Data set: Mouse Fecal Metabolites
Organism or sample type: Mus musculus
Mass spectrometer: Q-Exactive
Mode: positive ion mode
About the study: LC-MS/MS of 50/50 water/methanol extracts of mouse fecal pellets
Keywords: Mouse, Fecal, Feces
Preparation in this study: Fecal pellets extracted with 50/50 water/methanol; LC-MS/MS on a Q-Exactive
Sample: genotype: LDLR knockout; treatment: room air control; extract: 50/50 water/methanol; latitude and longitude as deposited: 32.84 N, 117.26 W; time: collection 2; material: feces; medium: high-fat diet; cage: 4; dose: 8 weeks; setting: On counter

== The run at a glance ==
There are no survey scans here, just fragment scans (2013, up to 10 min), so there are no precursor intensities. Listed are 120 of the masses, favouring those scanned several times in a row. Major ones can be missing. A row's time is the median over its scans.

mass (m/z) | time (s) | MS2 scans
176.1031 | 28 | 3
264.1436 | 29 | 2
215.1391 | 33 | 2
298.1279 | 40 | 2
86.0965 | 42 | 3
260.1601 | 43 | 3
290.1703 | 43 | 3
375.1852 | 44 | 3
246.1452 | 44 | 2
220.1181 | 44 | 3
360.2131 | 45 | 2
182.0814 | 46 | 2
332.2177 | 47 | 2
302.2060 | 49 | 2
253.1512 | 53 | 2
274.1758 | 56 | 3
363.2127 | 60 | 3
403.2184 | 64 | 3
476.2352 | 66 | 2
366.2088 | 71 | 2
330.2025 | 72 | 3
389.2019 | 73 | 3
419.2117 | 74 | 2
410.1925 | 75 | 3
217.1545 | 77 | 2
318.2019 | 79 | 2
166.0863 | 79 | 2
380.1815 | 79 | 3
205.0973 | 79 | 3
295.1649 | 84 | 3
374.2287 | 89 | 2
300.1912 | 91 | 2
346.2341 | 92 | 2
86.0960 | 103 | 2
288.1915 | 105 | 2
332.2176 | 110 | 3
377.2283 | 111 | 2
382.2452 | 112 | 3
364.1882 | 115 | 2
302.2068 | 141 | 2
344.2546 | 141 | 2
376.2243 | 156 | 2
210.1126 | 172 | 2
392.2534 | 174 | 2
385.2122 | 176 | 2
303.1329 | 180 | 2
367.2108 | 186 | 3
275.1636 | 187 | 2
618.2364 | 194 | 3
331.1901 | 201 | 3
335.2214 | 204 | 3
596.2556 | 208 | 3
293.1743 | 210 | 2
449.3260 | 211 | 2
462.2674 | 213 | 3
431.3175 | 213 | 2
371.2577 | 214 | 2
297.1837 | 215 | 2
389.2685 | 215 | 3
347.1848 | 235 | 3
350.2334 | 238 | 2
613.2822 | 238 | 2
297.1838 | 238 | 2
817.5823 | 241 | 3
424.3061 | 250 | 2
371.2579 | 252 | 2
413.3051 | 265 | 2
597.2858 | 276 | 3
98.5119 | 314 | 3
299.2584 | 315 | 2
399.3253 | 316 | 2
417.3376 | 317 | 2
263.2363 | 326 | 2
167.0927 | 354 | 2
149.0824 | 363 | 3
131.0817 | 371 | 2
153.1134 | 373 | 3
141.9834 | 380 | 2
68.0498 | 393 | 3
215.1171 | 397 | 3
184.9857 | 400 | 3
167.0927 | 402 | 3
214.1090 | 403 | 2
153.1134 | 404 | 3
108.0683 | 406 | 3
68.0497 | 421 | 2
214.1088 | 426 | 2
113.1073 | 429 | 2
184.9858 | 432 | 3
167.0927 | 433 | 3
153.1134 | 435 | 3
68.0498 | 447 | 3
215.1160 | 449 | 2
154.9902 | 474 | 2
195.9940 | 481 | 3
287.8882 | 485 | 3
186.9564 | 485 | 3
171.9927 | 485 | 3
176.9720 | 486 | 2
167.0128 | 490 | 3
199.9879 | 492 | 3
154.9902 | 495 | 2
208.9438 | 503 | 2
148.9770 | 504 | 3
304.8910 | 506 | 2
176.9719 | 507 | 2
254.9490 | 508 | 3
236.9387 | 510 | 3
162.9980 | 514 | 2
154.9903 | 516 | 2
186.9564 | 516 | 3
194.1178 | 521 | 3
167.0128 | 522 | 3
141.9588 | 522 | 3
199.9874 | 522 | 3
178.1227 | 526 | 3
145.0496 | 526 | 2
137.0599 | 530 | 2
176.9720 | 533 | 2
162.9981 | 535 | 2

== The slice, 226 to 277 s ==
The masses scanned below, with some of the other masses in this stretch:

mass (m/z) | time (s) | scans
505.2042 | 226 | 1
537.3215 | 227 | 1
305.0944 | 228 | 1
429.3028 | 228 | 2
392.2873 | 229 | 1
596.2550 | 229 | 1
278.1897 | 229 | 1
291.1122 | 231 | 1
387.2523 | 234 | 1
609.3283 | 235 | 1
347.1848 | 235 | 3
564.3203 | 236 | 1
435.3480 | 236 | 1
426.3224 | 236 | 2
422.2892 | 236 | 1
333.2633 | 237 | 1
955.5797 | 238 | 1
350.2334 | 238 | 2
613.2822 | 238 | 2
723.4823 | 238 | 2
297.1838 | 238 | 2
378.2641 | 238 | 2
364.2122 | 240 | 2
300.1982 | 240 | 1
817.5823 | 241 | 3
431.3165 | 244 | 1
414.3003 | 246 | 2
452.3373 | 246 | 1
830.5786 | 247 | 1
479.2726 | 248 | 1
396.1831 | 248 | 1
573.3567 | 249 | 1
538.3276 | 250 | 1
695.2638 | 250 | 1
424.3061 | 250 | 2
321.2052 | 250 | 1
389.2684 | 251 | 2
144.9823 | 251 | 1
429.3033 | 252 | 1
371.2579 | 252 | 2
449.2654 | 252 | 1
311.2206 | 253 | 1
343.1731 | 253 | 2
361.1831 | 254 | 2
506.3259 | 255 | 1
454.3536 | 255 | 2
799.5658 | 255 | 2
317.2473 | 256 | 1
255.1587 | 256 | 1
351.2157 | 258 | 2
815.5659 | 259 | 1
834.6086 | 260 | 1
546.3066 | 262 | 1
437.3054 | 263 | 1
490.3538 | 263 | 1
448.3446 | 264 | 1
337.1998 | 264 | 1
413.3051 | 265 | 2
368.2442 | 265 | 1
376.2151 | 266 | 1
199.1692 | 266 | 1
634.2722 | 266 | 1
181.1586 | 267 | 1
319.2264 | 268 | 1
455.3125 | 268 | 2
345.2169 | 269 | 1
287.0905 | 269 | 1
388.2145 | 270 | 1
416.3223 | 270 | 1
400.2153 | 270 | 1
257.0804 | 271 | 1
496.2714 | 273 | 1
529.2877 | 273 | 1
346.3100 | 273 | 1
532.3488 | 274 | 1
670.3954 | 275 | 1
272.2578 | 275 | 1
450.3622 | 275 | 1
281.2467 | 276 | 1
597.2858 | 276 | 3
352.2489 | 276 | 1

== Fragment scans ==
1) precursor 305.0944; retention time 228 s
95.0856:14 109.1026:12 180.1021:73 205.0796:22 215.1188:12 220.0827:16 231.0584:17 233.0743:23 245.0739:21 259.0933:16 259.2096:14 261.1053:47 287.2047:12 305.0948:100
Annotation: Candidate ion formulas, none certain: C15H17N2O3S+, score 0.19. Neutral losses: CO2 to 261.1053, C2H4O2 to 245.0739. Low-mass fragments fit 95.0856 C7H11+.

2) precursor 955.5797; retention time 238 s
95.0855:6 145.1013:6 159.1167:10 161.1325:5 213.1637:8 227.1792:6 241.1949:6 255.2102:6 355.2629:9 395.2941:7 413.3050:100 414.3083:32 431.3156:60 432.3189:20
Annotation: Low-mass fragments fit 161.1325 C12H17+, 159.1167 C12H15+, 145.1013 C11H13+, 95.0855 C7H11+.

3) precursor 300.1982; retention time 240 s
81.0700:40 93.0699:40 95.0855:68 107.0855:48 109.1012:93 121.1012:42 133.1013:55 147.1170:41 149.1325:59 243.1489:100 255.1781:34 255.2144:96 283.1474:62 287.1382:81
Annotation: Neutral losses: CH3NO to 255.1781. Low-mass fragments fit 149.1325 C11H17+, 121.1012 C9H13+, 109.1012 C8H13+, 107.0855 C8H11+, 95.0855 C7H11+, 93.0699 C7H9+, 81.0700 C6H9+.

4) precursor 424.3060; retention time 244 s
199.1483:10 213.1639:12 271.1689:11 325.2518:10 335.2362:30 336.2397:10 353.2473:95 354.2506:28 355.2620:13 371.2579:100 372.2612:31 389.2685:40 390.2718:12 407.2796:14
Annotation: Likely 3-alpha-7-beta-12-keto, CC(CCC(=O)O)C1CCC2C3C(O)CC4CC(O)CCC4(C)C3CC(=O)C12C or a close isomer (C24H38O5, [M+NH4]+). Confidence 0.84. Likely class: Steroids and steroid derivatives.
Annotated peaks:
199.1483 C15H19+
213.1639 C16H21+
325.2518 C23H33O+
335.2362 C24H31O+
353.2473 C24H33O2+
371.2579 C24H35O3+ (loss of 2 H2O + NH3)
389.2685 C24H37O4+ (loss of H2O + NH3)
407.2796 C24H39O5+ (loss of NH3)
Possible structures for C24H38O5 [M+NH4]+ (probability):
3-alpha-7-beta-12-keto, CC(CCC(=O)O)C1CCC2C3C(O)CC4CC(O)CCC4(C)C3CC(=O)C12C (46%)
CC(CCC(=O)O)C1CCC2C3C(=O)C(O)C4CC(O)CCC4(C)C3CCC12C (5%)
3alpha,12beta-Dihydroxy-11-oxo-5beta-cholan-24-oic Acid, CC(CCC(=O)O)C1CCC2C3CCC4CC(O)CCC4(C)C3C(=O)C(O)C12C (4%)
CC(CCC(=O)O)C1CCC2C3OC(=O)CC4CC(O)CCC4(C)C3CCC12C (3%)
CC(CCC(=O)O)C1CC(=O)C2C3CCC4CC(O)CCC4(C)C3CC(O)C12C (3%)
none of these (39%)

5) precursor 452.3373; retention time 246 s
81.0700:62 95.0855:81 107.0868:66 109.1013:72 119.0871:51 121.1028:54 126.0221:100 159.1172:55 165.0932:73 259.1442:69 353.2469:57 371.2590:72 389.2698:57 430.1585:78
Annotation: Best ion formula, uncertain: C26H46NO5+.

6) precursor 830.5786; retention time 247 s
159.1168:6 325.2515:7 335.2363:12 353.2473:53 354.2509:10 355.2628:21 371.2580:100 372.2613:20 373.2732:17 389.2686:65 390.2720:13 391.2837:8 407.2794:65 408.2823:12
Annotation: Appears at about the same time as scan 4, and the two masses fit one molecule, C24H38O5, as [M+NH4]+ there and [2M+NH4]+ here. Going by this scan only: Likely 3-Dehydrocholic acid, CC(CCC(=O)O)C1CCC2C3C(O)CC4CC(=O)CCC4(C)C3CC(O)C12C or a close isomer (C24H38O5, [2M+NH4]+). Confidence 0.77. Likely class: Steroids and steroid derivatives. Another ion of the same compound would help confirm this.
Annotated peaks:
159.1168 C12H15+
325.2515 C23H33O+
335.2363 C24H31O+
353.2473 C24H33O2+
355.2628 C24H35O2+
371.2580 C24H35O3+
373.2732 C24H37O3+
389.2686 C24H37O4+
391.2837 C24H39O4+
407.2794 C24H39O5+

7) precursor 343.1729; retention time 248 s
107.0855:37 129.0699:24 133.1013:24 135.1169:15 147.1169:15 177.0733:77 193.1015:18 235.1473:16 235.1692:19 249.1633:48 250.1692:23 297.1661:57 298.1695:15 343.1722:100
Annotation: Best ion formula, uncertain: C21H27O2S+. Confidence 0.58.
Annotated peaks:
107.0855 C8H11+
129.0699 C10H9+
133.1013 C10H13+
135.1169 C10H15+
147.1169 C11H15+
177.0733 C11H13S+
193.1015 C15H13+
235.1473 C18H19+
235.1692 C15H23O2+
249.1633 C19H21+ (loss of C2H6O2S)
297.1661 C20H25S+ (loss of CH2O2)
343.1722 precursor

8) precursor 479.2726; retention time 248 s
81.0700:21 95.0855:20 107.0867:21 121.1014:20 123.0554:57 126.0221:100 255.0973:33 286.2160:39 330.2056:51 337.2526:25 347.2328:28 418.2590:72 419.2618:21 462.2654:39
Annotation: Best ion formula, uncertain: C25H39N2O7+. Confidence 0.74.
Annotated peaks:
81.0700 C6H9+
95.0855 C7H11+
121.1014 C9H13+
123.0554 C6H7N2O+
255.0973 C11H15N2O5+
286.2160 C19H28NO+
330.2056 C20H28NO3+
337.2526 C24H33O+
347.2328 C20H31N2O3+
418.2590 C24H36NO5+ (loss of CH3NO2)

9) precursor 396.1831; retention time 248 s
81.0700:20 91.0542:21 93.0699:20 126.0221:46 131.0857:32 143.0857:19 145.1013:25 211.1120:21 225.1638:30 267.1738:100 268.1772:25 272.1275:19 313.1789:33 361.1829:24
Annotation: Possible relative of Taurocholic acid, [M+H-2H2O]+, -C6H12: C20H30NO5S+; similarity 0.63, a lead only. Candidate ion formulas, none certain: C20H30NO5S+, score 0.46. Low-mass fragments fit 145.1013 C11H13+, 143.0857 C11H11+, 131.0857 C10H11+, 93.0699 C7H9+, 91.0542 C7H7+, 81.0700 C6H9+.

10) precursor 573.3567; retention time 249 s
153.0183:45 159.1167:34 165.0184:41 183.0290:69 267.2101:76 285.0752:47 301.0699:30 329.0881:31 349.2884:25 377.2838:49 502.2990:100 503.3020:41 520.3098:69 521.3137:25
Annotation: Likely formula C29H49NO7S ([M+NH4]+, ion C29H53N2O7S+). Confidence 0.90. Likely class: Steroids and steroid derivatives. This scan alone may not settle the call.
Annotated peaks:
153.0183 C7H5O4+
159.1167 C12H15+
165.0184 C8H5O4+
183.0290 C8H7O5+
267.2101 C20H27+
502.2990 C29H44NO4S+
520.3098 C29H46NO5S+ (loss of 2 H2O + NH3)

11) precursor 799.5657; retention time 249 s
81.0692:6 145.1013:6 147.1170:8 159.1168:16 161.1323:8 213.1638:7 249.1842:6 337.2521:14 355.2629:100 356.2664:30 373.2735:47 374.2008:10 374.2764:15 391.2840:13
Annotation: Low-mass fragments fit 161.1323 C12H17+, 159.1168 C12H15+, 147.1170 C11H15+, 145.1013 C11H13+, 81.0692 C6H9+.

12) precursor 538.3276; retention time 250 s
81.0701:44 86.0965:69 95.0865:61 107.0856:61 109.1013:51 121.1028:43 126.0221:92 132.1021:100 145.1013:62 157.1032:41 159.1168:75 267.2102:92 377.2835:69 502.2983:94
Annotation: Low-mass fragments fit 159.1168 C12H15+, 145.1013 C11H13+, 109.1013 C8H13+, 107.0856 C8H11+, 95.0865 C7H11+, 86.0965 C5H12N+, 81.0701 C6H9+.

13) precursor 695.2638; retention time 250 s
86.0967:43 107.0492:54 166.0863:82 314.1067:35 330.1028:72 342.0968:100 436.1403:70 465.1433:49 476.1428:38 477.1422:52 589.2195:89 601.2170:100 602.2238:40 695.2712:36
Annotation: Low-mass fragments fit 86.0967 C5H12N+.

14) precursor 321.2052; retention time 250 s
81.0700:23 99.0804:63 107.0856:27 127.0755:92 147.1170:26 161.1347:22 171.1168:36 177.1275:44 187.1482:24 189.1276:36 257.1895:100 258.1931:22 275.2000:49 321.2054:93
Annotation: Likely formula C19H28O4 ([M+H]+, ion C19H29O4+). Confidence 0.72.
Annotated peaks:
81.0700 C6H9+
99.0804 C6H11O+
107.0856 C8H11+
127.0755 C7H11O2+
147.1170 C11H15+
171.1168 C13H15+
177.1275 C12H17O+
187.1482 C14H19+
189.1276 C13H17O+
257.1895 C18H25O+ (loss of CH2O2 + H2O)
275.2000 C18H27O2+ (loss of CH2O2)
321.2054 precursor

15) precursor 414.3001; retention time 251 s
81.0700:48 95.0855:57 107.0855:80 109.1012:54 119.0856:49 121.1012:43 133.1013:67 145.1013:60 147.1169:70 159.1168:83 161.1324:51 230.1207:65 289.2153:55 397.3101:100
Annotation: The ion is C26H40NO3+. Confidence 0.98. Likely class: Steroids and steroid derivatives. This scan alone may not settle the call.
Annotated peaks:
81.0700 C6H9+
95.0855 C7H11+
107.0855 C8H11+
109.1012 C8H13+
119.0856 C9H11+
121.1012 C9H13+
133.1013 C10H13+
145.1013 C11H13+
147.1169 C11H15+
159.1168 C12H15+
161.1324 C12H17+
289.2153 C19H29O2+

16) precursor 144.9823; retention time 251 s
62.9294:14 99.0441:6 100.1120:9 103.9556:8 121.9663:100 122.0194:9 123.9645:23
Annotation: Reads as inorganic or metal-containing ion. Confidence 0.80.

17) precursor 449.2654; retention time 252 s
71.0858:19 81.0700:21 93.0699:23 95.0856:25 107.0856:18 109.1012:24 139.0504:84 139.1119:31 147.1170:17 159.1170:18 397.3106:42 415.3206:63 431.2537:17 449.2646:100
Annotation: Neutral losses: H2O to 431.2537. Low-mass fragments fit 159.1170 C12H15+, 147.1170 C11H15+, 109.1012 C8H13+, 107.0856 C8H11+, 95.0856 C7H11+, 93.0699 C7H9+, 81.0700 C6H9+, 71.0858 C5H11+.

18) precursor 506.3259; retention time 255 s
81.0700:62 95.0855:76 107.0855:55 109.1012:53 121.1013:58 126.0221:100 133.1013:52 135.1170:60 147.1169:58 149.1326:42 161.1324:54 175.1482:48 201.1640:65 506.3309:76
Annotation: [M+H-2H2O]+ of C29H51NO6S; a weak lead is 3alpha,7alpha-dihydroxy-5beta-cholestan-26-oyl taurine, CC(CCCC(C)C1CCC2C3C(O)CC4CC(O)CCC4(C)C3CCC12C)C(=O)NCCS(=O)(=O)O or something close to it. Confidence 0.51. Likely class: Steroids and steroid derivatives.
Annotated peaks:
81.0700 C6H9+
95.0855 C7H11+
107.0855 C8H11+
109.1012 C8H13+
121.1013 C9H13+
126.0221 C2H8NO3S+
133.1013 C10H13+
135.1170 C10H15+
147.1169 C11H15+
149.1326 C11H17+
161.1324 C12H17+
175.1482 C13H19+
201.1640 C15H21+
506.3309 precursor
Possible structures for C29H51NO6S [M+H-2H2O]+ (probability):
3alpha,7alpha-dihydroxy-5beta-cholestan-26-oyl taurine, CC(CCCC(C)C1CCC2C3C(O)CC4CC(O)CCC4(C)C3CCC12C)C(=O)NCCS(=O)(=O)O (39%)
none of these (61%)

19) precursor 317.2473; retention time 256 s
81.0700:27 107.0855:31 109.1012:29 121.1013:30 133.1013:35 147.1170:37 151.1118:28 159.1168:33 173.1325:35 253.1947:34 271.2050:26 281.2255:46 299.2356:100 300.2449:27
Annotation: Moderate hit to pregnenolone, CC(=O)C1CCC2C3CC=C4CC(O)CCC4(C)C3CCC12C; C21H32O2 as [M+H]+. The formula is firmer than the structure. (Steroids and steroid derivatives).
Annotated peaks:
81.0700 C6H9+
107.0855 C8H11+
109.1012 C8H13+
121.1013 C9H13+
133.1013 C10H13+
147.1170 C11H15+
151.1118 C10H15O+
159.1168 C12H15+
173.1325 C13H17+
281.2255 C21H29+ (loss of 2 H2O)
299.2356 C21H31O+ (loss of H2O)

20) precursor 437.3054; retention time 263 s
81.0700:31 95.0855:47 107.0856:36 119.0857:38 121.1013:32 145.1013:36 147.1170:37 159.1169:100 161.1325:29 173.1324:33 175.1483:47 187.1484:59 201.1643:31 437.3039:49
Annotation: Level 3: related to the [M+H-H2O]+ ion of enoxolone, CC1(C(=O)O)CCC2(C)CCC3(C)C(=CC(=O)C4C5(C)CCC(O)C(C)(C)C5CCC43C)C2C1, with -CH4 (-16.0313 Da). Ion formula C29H41O3+. The scaffold is a hypothesis.
Annotated peaks:
81.0700 C6H9+
95.0855 C7H11+
107.0856 C8H11+
119.0857 C9H11+
121.1013 C9H13+
145.1013 C11H13+
147.1170 C11H15+
159.1169 C12H15+
161.1325 C12H17+
173.1324 C13H17+
175.1483 C13H19+
187.1484 C14H19+
201.1643 C15H21+
437.3039 precursor

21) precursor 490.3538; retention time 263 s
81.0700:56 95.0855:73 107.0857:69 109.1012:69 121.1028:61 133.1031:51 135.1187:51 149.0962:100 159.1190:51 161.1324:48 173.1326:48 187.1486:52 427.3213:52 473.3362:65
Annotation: The ion is C29H48NO5+. Confidence 1.00.
Annotated peaks:
81.0700 C6H9+
95.0855 C7H11+
107.0857 C8H11+
109.1012 C8H13+
149.0962 C10H13O+
161.1324 C12H17+
173.1326 C13H17+
187.1486 C14H19+
427.3213 C28H43O3+ (loss of CH5NO2)

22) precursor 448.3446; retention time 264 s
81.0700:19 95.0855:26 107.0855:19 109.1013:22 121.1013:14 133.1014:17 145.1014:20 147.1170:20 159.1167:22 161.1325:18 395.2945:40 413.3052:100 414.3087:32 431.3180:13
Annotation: Likely formula C27H42O4 ([M+NH4]+, ion C27H46NO4+). Confidence 0.91. Likely class: Steroids and steroid derivatives.
Annotated peaks:
81.0700 C6H9+
95.0855 C7H11+
107.0855 C8H11+
109.1013 C8H13+
121.1013 C9H13+
133.1014 C10H13+
145.1014 C11H13+
147.1170 C11H15+
159.1167 C12H15+
161.1325 C12H17+
395.2945 C27H39O2+ (loss of 2 H2O + NH3)
413.3052 C27H41O3+ (loss of H2O + NH3)
431.3180 C27H43O4+ (loss of NH3)

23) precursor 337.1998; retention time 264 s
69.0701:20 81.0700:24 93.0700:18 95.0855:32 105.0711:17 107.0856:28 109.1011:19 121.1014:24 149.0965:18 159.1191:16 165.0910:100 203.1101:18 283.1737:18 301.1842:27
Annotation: The ion is C19H29O5+. Confidence 0.99.
Annotated peaks:
69.0701 C5H9+
81.0700 C6H9+
93.0700 C7H9+
95.0855 C7H11+
107.0856 C8H11+
109.1011 C8H13+
121.1014 C9H13+
149.0965 C10H13O+
165.0910 C10H13O2+

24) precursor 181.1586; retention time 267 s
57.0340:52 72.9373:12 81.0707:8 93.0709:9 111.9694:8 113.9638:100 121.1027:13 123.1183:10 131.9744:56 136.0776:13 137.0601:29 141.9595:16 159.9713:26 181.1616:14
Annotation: The ion is C12H21O+. This scan alone may not settle the call. Some main peaks are unassigned, so the spectrum may be mixed.

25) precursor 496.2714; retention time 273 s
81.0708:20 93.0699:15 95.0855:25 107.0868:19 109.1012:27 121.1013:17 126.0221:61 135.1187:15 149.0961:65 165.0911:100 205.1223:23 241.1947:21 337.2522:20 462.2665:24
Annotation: Best ion formula, uncertain: C26H42NO6S+. Another ion of the same compound would help confirm this. Confidence 0.65.
Annotated peaks:
81.0708 C6H9+
93.0699 C7H9+
95.0855 C7H11+
109.1012 C8H13+
121.1013 C9H13+
126.0221 C2H8NO3S+
149.0961 C10H13O+
165.0911 C10H13O2+
205.1223 C13H17O2+
241.1947 C18H25+
337.2522 C24H33O+

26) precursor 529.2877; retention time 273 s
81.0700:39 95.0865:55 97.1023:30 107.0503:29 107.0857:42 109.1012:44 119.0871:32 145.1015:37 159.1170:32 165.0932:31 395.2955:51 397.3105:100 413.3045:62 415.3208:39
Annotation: Low-mass fragments fit 159.1170 C12H15+, 145.1015 C11H13+, 109.1012 C8H13+, 107.0857 C8H11+, 95.0865 C7H11+, 81.0700 C6H9+.

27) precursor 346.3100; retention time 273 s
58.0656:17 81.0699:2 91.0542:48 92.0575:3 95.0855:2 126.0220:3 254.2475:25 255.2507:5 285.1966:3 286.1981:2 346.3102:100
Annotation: [M]+ of C23H40NO; a weak lead is CC(=O)CCCCCCCCCCCC[N+](C)(C)Cc1ccccc1 or something close to it. Confidence 0.69. Likely class: Benzene and substituted derivatives.
Annotated peaks:
58.0656 C3H8N+
81.0699 C6H9+
91.0542 C7H7+
95.0855 C7H11+
254.2475 C16H32NO+ (loss of C7H8)
346.3102 precursor

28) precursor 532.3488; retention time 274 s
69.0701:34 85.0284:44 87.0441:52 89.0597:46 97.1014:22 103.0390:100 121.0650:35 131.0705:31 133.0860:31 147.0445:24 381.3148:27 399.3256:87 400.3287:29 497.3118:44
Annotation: Neutral losses: H2O + NH3 to 497.3118. Low-mass fragments fit 103.0390 C4H7O3+, 97.1014 C7H13+, 89.0597 C4H9O2+, 87.0441 C4H7O2+, 85.0284 C4H5O2+, 69.0701 C5H9+.

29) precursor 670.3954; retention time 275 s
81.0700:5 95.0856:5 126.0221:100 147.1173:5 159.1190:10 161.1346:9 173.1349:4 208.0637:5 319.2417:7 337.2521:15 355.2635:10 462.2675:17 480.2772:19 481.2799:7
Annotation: Best ion formula, uncertain: C35H60NO9S+. Confidence 0.72.
Annotated peaks:
81.0700 C6H9+
95.0856 C7H11+
126.0221 C2H8NO3S+
147.1173 C11H15+
173.1349 C10H21S+
208.0637 C7H14NO4S+
319.2417 C24H31+
337.2521 C24H33O+
355.2635 C24H35O2+
480.2772 C26H42NO5S+

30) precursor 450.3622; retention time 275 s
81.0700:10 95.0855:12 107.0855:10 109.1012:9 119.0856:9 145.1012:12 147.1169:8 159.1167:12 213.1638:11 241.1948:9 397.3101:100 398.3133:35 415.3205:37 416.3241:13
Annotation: Low-mass fragments fit 159.1167 C12H15+, 147.1169 C11H15+, 145.1012 C11H13+, 119.0856 C9H11+, 109.1012 C8H13+, 107.0855 C8H11+, 95.0855 C7H11+, 81.0700 C6H9+.

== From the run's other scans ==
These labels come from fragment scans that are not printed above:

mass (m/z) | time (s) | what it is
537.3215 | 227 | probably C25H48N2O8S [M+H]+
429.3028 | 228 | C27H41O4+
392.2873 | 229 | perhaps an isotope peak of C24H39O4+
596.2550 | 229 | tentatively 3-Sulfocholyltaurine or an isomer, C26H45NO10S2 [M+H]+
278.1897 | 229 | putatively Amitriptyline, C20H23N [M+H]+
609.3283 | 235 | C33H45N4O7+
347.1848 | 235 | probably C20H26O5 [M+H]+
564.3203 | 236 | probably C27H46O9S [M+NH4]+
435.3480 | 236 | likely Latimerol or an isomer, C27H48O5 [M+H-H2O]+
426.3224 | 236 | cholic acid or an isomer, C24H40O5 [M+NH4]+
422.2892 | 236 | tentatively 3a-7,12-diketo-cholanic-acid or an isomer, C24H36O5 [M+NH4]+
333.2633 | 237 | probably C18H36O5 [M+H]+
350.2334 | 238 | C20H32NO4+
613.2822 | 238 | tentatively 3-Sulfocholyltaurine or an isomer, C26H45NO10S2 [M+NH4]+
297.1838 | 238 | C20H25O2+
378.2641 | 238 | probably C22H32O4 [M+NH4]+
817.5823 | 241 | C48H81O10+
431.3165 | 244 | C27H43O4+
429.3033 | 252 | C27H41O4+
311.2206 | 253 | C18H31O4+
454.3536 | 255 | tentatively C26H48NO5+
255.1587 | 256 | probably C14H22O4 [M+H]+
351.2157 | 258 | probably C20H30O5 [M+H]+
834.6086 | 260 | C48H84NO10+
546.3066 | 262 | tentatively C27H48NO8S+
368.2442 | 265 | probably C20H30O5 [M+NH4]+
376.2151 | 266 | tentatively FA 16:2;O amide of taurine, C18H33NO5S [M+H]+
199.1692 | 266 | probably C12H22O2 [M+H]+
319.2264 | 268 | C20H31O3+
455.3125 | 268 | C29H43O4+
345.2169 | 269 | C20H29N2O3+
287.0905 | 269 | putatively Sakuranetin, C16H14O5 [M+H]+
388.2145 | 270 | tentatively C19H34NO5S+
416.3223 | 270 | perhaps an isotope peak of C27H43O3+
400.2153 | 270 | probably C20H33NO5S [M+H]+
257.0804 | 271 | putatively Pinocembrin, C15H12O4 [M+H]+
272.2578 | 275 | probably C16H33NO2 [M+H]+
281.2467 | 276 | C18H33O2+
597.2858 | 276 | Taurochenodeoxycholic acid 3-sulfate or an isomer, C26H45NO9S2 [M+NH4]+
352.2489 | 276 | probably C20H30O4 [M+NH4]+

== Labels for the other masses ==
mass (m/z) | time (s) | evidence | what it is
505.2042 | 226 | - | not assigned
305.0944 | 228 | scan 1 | not assigned
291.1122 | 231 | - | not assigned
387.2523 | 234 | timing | probably [M+H-H2O]+ of the molecule that gives 422.2892 (tentatively 3a-7,12-diketo-cholanic-acid or an isomer)
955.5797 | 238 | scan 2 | not assigned
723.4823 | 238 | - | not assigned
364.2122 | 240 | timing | probably [M+NH4]+ of the molecule that gives 347.1848 (C20H26O5)
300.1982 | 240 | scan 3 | not assigned
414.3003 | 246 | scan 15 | probably C26H40NO3+
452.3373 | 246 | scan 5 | tentatively C26H46NO5+
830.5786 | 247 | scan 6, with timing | likely 3-Dehydrocholic acid or an isomer, C24H38O5 [2M+NH4]+, though it may just be [2M+NH4]+ of the molecule that gives 424.3061 (likely 3-alpha-7-beta-12-keto or an isomer)
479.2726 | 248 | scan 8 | tentatively C25H39N2O7+
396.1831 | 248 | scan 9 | not assigned
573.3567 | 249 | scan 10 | probably C29H49NO7S [M+NH4]+
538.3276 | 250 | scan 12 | not assigned
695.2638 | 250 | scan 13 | not assigned
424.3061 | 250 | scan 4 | likely 3-alpha-7-beta-12-keto or an isomer, C24H38O5 [M+NH4]+
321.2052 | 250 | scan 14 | probably C19H28O4 [M+H]+
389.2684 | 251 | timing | probably [M+H-H2O]+ of the molecule that gives 424.3061 (likely 3-alpha-7-beta-12-keto or an isomer)
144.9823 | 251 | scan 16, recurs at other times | probably an inorganic or metal-containing ion (perhaps background, or a peak's tail)
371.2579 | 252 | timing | probably [M+H-2H2O]+ of the molecule that gives 424.3061 (likely 3-alpha-7-beta-12-keto or an isomer)
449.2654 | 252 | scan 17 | not assigned
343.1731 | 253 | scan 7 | tentatively C21H27O2S+
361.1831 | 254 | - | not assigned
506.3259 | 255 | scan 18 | tentatively 3alpha,7alpha-dihydroxy-5beta-cholestan-26-oyl taurine or an isomer, C29H51NO6S [M+H-2H2O]+
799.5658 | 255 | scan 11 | not assigned
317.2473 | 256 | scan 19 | tentatively pregnenolone or an isomer, C21H32O2 [M+H]+
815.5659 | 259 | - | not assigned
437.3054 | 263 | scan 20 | C29H41O3+
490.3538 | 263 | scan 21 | C29H48NO5+
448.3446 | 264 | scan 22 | probably C27H42O4 [M+NH4]+
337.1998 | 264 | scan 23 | C19H29O5+
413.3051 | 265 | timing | probably [M+H-H2O]+ of the molecule that gives 448.3446 (C27H42O4)
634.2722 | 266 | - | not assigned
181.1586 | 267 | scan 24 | probably C12H21O+ (the spectrum may be mixed)
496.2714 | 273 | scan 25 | tentatively C26H42NO6S+
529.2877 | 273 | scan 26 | not assigned
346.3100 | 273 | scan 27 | tentatively CC(=O)CCCCCCCCCCCC[N+](C)(C)Cc1ccccc1 or an isomer, C23H40NO [M]+, usually a lab contaminant
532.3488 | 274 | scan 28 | not assigned
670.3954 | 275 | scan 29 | tentatively C35H60NO9S+
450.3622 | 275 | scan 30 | not assigned

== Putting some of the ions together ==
- At 235 s, 2 masses probably come from one molecule, C20H26O5: 347.1848 [M+H]+ and 364.2122 [M+NH4]+.
- At 236 s, 2 masses probably come from one molecule, tentatively 3a-7,12-diketo-cholanic-acid or an isomer (C24H36O5): 422.2892 [M+NH4]+ and 387.2523 [M+H-H2O]+.
- At 250 s, 3 masses probably come from one molecule, likely 3-alpha-7-beta-12-keto or an isomer (C24H38O5): 424.3061 [M+NH4]+, 389.2684 [M+H-H2O]+ and 371.2579 [M+H-2H2O]+.
- At 264 s, 2 masses probably come from one molecule, C27H42O4: 448.3446 [M+NH4]+ and 413.3051 [M+H-H2O]+.